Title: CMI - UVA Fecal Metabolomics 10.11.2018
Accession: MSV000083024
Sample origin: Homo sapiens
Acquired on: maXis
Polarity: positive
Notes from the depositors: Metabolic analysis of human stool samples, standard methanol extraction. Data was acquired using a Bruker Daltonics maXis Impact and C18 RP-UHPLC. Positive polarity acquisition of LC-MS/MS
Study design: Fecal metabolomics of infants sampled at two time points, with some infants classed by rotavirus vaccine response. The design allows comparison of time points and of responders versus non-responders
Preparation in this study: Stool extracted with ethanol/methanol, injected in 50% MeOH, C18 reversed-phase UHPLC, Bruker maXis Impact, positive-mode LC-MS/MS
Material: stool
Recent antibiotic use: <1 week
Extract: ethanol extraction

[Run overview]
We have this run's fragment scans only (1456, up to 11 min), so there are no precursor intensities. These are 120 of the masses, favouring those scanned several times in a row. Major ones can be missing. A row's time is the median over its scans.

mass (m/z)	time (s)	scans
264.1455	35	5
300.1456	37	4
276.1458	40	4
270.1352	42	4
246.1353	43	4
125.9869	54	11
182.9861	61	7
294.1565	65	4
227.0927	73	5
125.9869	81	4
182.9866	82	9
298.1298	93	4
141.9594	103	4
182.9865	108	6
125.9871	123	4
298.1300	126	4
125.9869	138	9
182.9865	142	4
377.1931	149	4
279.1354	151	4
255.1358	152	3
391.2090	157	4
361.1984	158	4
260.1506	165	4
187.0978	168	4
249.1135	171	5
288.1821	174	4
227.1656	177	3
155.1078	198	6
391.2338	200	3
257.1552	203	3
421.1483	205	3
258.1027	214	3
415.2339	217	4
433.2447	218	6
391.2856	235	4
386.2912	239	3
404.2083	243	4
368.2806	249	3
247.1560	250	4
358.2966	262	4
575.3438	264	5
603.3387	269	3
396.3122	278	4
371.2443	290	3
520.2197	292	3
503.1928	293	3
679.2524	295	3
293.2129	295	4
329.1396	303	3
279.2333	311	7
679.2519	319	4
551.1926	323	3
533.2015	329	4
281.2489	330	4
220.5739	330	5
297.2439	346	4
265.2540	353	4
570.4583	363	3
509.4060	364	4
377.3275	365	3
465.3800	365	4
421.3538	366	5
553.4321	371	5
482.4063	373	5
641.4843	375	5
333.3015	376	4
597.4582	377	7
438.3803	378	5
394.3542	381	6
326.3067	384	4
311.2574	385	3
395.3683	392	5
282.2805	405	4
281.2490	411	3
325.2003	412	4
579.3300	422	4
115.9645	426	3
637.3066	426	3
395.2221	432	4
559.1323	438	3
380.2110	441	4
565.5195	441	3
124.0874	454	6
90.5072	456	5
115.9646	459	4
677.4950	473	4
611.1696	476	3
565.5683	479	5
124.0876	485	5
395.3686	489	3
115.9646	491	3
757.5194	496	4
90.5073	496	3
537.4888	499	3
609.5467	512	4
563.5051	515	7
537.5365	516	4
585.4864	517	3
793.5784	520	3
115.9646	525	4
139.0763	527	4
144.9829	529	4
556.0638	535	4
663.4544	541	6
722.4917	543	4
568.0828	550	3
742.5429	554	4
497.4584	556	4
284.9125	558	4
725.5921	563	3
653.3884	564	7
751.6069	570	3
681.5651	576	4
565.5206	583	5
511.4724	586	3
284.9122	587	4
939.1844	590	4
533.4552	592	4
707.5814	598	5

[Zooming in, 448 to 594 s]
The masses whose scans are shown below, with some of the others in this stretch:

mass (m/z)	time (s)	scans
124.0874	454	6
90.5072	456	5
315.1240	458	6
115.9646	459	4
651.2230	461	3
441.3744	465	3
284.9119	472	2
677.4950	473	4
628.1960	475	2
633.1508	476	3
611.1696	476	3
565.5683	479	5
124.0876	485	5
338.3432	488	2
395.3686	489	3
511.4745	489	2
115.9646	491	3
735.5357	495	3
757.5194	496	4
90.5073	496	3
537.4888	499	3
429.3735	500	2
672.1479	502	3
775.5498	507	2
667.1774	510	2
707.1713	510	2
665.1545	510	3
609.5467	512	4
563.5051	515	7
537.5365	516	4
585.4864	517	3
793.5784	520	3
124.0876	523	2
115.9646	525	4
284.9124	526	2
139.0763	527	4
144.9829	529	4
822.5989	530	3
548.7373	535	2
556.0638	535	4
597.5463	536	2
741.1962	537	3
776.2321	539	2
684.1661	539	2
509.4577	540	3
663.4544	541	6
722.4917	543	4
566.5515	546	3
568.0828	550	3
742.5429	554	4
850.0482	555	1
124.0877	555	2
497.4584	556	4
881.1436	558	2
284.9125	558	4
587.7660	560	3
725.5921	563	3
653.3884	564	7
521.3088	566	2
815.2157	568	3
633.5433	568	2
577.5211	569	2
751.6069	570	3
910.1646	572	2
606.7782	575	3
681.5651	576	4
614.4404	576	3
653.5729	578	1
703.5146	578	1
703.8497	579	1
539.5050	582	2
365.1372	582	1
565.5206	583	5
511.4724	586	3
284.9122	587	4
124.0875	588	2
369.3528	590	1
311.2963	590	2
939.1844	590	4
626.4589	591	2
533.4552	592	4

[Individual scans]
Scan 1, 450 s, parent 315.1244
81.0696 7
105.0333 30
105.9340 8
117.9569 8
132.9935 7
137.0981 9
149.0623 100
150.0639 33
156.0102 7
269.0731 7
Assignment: Ion formula probably C18H19O5+. Much of the strong signal is not assigned to this ion.

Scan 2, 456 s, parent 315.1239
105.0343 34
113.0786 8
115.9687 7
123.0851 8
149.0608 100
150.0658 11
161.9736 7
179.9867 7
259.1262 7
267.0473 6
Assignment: [M+H]+ of C18H18O5; probably Diethylene glycol dibenzoate, O=C(OCCOCCOC(=O)c1ccccc1)c1ccccc1 or a near isomer. (p = 0.75).
Peak assignments:
- 149.0608 = C9H9O2+
- 105.0343 = C7H5O+
Candidates for C18H18O5 [M+H]+, with the chance of each:
- Diethylene glycol dibenzoate, O=C(OCCOCCOC(=O)c1ccccc1)c1ccccc1 (43%)
- none of these (57%)

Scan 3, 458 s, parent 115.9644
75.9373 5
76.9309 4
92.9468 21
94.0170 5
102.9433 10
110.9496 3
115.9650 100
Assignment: Likely inorganic or metal-containing ion. (p = 0.80)

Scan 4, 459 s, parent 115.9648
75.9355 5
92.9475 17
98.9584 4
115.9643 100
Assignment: Likely inorganic or metal-containing ion. A better scan would help confirm this. (p = 0.78)

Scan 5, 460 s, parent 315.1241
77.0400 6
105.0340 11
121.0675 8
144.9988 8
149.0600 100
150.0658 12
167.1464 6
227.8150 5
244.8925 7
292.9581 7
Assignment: Tentatively Diethylene glycol dibenzoate, O=C(OCCOCCOC(=O)c1ccccc1)c1ccccc1 (C18H18O5, [M+H]+). A better scan would help confirm this. (p = 0.62).
Peak assignments:
- 149.0600 = C9H9O2+
- 105.0340 = C7H5O+
Candidates for C18H18O5 [M+H]+, with the chance of each:
- Diethylene glycol dibenzoate, O=C(OCCOCCOC(=O)c1ccccc1)c1ccccc1 (62%)
- none of these (38%)

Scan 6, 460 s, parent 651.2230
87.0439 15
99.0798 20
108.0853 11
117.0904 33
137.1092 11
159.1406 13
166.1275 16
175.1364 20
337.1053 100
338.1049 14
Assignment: Ion formula probably C36H36NaO10+.

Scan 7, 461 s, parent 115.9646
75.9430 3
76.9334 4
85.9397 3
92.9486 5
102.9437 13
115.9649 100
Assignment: Likely inorganic or metal-containing ion. (p = 0.65)

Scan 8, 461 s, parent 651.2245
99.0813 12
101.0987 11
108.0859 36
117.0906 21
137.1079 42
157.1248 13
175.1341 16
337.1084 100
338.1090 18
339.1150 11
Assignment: Ion formula probably C36H36NaO10+. A better scan would help confirm this.

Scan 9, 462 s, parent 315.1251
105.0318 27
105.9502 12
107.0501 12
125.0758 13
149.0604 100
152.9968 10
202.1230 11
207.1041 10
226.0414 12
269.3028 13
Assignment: Tentatively Diethylene glycol dibenzoate, O=C(OCCOCCOC(=O)c1ccccc1)c1ccccc1 (C18H18O5, [M+H]+). A better scan would help confirm this. (p = 0.62).
Peak assignments:
- 149.0604 = C9H9O2+
- 107.0501 = C7H7O+
Candidates for C18H18O5 [M+H]+, with the chance of each:
- Diethylene glycol dibenzoate, O=C(OCCOCCOC(=O)c1ccccc1)c1ccccc1 (62%)
- none of these (38%)

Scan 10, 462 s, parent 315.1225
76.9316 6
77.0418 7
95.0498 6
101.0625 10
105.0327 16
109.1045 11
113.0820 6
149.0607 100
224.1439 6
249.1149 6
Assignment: Tentatively Diethylene glycol dibenzoate, O=C(OCCOCCOC(=O)c1ccccc1)c1ccccc1 (C18H18O5, [M+H]+). A better scan would help confirm this. (p = 0.61).
Peak assignments:
- 249.1149 = C14H17O4+ (C4H2O lost)
- 149.0607 = C9H9O2+
- 95.0498 = C6H7O+
Candidates for C18H18O5 [M+H]+, with the chance of each:
- Diethylene glycol dibenzoate, O=C(OCCOCCOC(=O)c1ccccc1)c1ccccc1 (61%)
- none of these (39%)

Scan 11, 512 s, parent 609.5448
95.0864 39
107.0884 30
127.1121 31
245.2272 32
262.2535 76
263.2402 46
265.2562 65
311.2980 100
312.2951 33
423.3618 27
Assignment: Ion formula probably C38H73O5+. A better scan would help confirm this. Much of the strong signal is not assigned to this ion.

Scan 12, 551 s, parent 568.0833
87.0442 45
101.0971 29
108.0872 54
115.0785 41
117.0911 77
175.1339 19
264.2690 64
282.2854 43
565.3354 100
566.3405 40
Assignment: Low-mass fragments fit 101.0971 C6H13O+, 87.0442 C4H7O2+. Formula: undetermined. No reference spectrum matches.

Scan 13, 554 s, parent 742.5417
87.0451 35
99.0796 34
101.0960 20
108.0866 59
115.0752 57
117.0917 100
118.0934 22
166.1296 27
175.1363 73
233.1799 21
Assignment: Low-mass fragments fit 117.0917 C6H13O2+, 87.0451 C4H7O2+. Formula: undetermined. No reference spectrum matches.

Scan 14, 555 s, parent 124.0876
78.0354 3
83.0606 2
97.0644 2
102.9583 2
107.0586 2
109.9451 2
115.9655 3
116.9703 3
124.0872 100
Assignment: Ion formula C6H10N3+; adduct and structure open.

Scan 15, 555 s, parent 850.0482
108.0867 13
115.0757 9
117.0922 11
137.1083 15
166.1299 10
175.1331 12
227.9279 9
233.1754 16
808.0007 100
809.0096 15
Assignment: Neutral losses: C3H6 to 808.0007. Low-mass fragments fit 137.1083 C8H13N2+, 117.0922 C6H13O2+. Formula: undetermined. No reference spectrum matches.

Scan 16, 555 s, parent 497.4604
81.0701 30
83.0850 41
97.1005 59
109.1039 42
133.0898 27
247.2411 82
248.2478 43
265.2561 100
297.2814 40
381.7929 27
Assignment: Ion formula probably C31H61O4+. A better scan would help confirm this. Much of the strong signal is not assigned to this ion.

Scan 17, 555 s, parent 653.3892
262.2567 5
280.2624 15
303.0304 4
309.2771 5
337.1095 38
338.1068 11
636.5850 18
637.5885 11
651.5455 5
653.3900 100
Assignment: Ion formula probably C35H57O11+. A better scan would help confirm this.

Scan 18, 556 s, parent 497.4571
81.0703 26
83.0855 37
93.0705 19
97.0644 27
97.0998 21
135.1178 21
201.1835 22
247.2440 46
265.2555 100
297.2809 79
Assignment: Ion formula probably C31H61O4+. A better scan would help confirm this. (p = 0.80).
Peak assignments:
- 297.2809 = C19H37O2+
- 265.2555 = C18H33O+
- 247.2440 = C18H31+
- 135.1178 = C10H15+
- 97.0644 = C6H9O+
- 93.0705 = C7H9+
- 83.0855 = C6H11+
- 81.0703 = C6H9+

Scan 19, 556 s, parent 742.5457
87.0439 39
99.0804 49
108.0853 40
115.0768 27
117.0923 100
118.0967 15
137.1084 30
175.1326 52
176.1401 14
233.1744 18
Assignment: Low-mass fragments fit 137.1084 C8H13N2+, 117.0923 C6H13O2+, 115.0768 C6H11O2+, 87.0439 C4H7O2+. Formula: undetermined. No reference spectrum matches.

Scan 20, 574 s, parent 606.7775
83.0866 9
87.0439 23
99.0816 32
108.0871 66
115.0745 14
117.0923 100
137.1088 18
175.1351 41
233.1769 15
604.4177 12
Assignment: Low-mass fragments fit 137.1088 C8H13N2+, 117.0923 C6H13O2+, 99.0816 C6H11O+, 87.0439 C4H7O2+, 83.0866 C6H11+. Formula: undetermined. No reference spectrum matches.

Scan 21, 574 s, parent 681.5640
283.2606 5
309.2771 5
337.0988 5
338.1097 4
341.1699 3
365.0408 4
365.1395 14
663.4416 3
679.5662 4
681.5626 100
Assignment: Formula: undetermined. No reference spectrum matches.

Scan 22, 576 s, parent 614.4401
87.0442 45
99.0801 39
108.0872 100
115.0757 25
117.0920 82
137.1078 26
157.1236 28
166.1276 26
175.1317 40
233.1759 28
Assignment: Low-mass fragments fit 157.1236 C9H17O2+, 137.1078 C8H13N2+, 117.0920 C6H13O2+, 87.0442 C4H7O2+. Formula: undetermined. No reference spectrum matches.

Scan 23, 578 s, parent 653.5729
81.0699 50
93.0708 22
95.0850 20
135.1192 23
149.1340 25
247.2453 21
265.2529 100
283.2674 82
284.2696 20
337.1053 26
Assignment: Ion formula probably C40H77O6+.

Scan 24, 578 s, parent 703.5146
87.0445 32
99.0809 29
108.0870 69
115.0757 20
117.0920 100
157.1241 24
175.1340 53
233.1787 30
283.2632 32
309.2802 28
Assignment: Low-mass fragments fit 117.0920 C6H13O2+, 87.0445 C4H7O2+. Formula: undetermined. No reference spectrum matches.

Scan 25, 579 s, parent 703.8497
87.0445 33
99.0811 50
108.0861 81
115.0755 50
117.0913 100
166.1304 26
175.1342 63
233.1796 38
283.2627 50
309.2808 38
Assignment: Low-mass fragments fit 99.0811 C6H11O+, 87.0445 C4H7O2+. Formula: undetermined. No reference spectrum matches.

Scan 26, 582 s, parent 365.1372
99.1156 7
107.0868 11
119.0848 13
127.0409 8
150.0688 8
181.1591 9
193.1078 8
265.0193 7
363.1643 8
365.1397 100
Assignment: Ion formula probably C20H22NaO5+. A better scan would help confirm this.

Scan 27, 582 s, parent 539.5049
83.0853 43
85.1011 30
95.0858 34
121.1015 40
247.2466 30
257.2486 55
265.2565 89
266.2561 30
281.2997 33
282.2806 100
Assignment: Ion formula C34H67O4+; adduct and structure open.

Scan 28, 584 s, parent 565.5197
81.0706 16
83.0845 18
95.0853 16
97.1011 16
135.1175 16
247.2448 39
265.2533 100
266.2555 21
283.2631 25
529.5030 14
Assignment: Ion formula C36H69O4+; adduct and structure open. A better scan would help confirm this. (p = 0.96).
Peak assignments:
- 529.5030 = C36H65O2+ (2 H2O lost)
- 265.2533 = C18H33O+
- 135.1175 = C10H15+
- 97.1011 = C7H13+
- 95.0853 = C7H11+
- 81.0706 = C6H9+

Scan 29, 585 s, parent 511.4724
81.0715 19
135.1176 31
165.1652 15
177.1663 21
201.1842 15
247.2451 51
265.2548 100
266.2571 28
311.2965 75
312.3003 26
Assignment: Ion formula probably C32H63O4+. A better scan would help confirm this.

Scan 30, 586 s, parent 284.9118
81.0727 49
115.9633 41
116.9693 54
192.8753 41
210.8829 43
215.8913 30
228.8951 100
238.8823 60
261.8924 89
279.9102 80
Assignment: Likely inorganic or metal-containing ion. (p = 0.65)

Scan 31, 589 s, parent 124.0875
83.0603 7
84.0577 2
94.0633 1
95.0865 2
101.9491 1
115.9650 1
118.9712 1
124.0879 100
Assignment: Ion formula C6H10N3+; adduct and structure open.

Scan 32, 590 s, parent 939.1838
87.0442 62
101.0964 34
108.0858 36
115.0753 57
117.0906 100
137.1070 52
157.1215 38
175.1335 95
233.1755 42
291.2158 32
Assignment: Low-mass fragments fit 87.0442 C4H7O2+. Formula: undetermined. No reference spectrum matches.

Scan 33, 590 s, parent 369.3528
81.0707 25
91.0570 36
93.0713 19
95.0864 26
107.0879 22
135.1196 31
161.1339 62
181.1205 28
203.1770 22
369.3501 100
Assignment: Low-mass fragments fit 161.1339 C12H17+, 95.0864 C7H11+, 81.0707 C6H9+. Formula: undetermined. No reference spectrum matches.

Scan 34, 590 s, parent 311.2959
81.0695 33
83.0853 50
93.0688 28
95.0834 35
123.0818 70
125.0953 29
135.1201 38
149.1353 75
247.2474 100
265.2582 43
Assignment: Ion formula C20H39O2+; adduct and structure open. Much of the strong signal is not assigned to this ion.

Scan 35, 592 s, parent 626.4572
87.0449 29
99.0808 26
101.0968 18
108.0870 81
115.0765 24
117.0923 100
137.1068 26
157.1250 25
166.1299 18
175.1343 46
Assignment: Low-mass fragments fit 117.0923 C6H13O2+, 115.0765 C6H11O2+, 101.0968 C6H13O+, 87.0449 C4H7O2+. Formula: undetermined. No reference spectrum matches.

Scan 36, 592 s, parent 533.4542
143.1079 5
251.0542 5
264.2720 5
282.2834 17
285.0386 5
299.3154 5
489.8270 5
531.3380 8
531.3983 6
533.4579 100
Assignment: Ion formula probably C29H61N2O6+. A better scan would help confirm this.

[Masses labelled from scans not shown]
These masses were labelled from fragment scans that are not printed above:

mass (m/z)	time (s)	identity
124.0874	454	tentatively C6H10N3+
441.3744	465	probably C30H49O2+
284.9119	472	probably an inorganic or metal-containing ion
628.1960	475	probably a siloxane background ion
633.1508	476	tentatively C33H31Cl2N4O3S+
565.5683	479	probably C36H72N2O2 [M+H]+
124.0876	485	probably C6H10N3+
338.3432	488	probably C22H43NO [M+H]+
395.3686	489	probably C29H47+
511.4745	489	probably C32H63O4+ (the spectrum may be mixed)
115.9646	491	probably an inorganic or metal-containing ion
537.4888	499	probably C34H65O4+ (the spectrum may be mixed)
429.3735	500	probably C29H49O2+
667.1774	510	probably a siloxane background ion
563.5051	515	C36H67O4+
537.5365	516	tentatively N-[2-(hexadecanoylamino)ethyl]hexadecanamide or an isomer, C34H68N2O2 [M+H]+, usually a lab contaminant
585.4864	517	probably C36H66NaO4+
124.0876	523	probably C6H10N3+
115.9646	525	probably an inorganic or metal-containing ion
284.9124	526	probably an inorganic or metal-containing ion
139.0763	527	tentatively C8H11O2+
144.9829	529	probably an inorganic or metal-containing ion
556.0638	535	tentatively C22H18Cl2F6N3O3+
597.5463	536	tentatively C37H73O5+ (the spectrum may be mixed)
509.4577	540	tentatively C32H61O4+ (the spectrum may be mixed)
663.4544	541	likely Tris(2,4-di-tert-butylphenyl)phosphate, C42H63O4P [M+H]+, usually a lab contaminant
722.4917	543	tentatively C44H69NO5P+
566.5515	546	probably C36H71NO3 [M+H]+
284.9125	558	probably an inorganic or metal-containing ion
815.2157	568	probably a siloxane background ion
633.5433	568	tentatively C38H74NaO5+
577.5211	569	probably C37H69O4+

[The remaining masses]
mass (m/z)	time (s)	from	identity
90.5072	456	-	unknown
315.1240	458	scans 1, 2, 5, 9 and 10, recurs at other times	likely Diethylene glycol dibenzoate or an isomer, C18H18O5 [M+H]+, usually a lab contaminant (perhaps background, or a peak's tail)
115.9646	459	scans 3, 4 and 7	probably an inorganic or metal-containing ion
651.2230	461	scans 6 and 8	tentatively C36H36NaO10+
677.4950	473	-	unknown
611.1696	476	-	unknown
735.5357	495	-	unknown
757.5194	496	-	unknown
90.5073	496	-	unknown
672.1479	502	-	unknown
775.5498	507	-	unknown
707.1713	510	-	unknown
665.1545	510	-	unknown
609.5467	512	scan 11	tentatively C38H73O5+ (the spectrum may be mixed)
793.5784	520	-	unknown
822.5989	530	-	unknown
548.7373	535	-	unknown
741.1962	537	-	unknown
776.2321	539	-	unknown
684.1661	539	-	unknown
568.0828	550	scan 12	unknown
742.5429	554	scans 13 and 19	unknown
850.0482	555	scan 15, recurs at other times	unknown (perhaps background, or a peak's tail)
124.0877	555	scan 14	probably C6H10N3+
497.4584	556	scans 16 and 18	tentatively C31H61O4+ (the spectrum may be mixed)
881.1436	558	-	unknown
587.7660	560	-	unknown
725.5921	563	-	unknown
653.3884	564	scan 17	tentatively C35H57O11+
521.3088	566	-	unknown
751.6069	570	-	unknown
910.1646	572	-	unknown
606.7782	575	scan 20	unknown
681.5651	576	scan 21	unknown
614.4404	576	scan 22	unknown
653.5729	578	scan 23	tentatively C40H77O6+
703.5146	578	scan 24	unknown
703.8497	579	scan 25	unknown
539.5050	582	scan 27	probably C34H67O4+
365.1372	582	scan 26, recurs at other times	tentatively C20H22NaO5+ (perhaps background, or a peak's tail)
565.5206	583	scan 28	probably C36H69O4+
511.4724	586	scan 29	tentatively C32H63O4+
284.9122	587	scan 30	probably an inorganic or metal-containing ion
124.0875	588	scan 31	probably C6H10N3+
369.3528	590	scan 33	unknown
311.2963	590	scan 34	probably C20H39O2+ (the spectrum may be mixed)
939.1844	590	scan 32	unknown
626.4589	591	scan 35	unknown
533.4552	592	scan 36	tentatively C29H61N2O6+